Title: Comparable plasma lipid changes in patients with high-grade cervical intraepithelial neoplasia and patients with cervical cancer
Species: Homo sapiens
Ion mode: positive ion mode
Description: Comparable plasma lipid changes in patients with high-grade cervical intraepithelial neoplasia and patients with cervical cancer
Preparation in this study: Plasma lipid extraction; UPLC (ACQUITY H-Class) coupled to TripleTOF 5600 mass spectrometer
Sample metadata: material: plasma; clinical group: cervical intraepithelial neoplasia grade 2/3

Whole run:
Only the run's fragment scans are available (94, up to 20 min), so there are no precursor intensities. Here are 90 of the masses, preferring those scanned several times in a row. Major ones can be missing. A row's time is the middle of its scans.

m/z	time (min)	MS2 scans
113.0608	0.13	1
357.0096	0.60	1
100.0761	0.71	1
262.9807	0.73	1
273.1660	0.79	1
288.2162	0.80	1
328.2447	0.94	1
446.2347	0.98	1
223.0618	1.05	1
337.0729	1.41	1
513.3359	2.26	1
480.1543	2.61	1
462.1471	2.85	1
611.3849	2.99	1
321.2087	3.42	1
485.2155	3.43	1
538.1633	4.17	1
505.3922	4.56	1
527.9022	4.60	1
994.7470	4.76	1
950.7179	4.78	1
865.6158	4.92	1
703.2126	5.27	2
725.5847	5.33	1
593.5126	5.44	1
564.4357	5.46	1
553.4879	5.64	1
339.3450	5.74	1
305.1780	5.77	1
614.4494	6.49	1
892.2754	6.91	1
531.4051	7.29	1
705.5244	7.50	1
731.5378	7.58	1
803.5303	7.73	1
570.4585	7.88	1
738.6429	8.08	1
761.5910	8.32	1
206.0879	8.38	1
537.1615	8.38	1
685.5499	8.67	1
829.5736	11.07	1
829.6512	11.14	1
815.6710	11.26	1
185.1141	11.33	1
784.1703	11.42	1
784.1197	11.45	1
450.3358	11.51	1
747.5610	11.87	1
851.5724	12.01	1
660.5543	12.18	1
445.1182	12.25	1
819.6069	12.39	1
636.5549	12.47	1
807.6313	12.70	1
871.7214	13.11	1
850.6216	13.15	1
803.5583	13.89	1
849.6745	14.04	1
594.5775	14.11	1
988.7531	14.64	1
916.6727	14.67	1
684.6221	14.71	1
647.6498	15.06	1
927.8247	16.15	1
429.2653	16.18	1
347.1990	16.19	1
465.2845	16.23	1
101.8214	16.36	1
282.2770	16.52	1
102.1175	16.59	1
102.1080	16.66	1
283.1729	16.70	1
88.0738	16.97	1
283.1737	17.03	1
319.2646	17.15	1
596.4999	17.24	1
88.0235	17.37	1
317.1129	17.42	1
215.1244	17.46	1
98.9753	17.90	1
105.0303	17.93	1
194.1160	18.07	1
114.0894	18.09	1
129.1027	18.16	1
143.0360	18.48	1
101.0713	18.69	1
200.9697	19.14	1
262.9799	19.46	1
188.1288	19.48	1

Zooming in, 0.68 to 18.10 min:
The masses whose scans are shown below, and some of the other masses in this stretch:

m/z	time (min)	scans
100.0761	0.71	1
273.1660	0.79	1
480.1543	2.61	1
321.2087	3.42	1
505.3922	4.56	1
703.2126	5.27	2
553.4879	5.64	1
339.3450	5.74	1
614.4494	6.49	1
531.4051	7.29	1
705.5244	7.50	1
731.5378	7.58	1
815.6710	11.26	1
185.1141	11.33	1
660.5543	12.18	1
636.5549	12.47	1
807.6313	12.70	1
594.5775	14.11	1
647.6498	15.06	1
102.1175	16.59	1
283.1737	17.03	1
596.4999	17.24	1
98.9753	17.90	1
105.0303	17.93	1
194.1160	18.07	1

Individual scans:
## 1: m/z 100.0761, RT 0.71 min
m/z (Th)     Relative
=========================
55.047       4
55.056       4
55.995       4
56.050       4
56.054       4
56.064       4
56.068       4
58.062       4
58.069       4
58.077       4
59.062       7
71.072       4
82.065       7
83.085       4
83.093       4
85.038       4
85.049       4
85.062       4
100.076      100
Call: Ion formula probably C5H10NO+.

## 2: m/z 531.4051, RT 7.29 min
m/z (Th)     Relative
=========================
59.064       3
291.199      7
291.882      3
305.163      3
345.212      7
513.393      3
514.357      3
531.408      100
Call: Ion formula probably C30H59O5S+. This scan alone may not settle the call.

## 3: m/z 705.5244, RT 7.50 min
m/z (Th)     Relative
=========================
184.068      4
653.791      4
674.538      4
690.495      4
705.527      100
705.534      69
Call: Ion formula probably C38H75NO8P+. The selected precursor is its M+1 isotope peak.

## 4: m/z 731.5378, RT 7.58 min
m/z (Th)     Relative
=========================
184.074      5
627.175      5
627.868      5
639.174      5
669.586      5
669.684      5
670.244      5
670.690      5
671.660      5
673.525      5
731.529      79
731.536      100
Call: Ion formula probably C40H77NO8P+. The selected precursor is its M+1 isotope peak.

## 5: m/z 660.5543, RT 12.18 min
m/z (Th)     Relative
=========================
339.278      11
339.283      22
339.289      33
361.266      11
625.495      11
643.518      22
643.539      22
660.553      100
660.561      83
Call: Ion formula probably C41H74NO5+. This scan alone may not settle the call.

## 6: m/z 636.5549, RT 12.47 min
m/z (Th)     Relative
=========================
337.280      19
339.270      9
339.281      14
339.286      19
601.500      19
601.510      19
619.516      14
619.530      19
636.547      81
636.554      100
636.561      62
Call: Ion formula probably C39H74NO5+. This scan alone may not settle the call.

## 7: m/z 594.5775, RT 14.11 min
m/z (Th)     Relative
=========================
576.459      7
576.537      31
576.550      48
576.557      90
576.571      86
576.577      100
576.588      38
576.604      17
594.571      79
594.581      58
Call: Reads as inorganic or metal-containing ion.

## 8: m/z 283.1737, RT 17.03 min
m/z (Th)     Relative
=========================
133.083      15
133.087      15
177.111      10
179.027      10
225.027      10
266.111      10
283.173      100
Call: Ion formula probably C12H27O7+.

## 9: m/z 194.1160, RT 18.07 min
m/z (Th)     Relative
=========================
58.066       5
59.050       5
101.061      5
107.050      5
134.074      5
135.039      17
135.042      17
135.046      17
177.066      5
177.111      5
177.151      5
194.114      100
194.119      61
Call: Ion formula probably C11H16NO2+. This scan alone may not settle the call.

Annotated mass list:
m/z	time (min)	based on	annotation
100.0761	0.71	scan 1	tentatively C5H10NO+
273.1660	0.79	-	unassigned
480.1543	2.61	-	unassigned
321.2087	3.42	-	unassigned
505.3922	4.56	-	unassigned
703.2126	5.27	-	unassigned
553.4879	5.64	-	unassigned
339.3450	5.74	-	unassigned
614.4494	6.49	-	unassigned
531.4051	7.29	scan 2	tentatively C30H59O5S+
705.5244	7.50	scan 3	perhaps an isotope peak of C38H75NO8P+
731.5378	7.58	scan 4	perhaps an isotope peak of C40H77NO8P+
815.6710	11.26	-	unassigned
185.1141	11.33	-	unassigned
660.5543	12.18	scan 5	tentatively C41H74NO5+
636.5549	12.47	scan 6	tentatively C39H74NO5+
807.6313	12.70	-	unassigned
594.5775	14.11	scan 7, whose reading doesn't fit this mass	unassigned
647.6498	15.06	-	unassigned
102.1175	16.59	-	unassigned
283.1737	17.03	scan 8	tentatively C12H27O7+
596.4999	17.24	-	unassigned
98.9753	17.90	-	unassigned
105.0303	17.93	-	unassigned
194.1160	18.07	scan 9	tentatively C11H16NO2+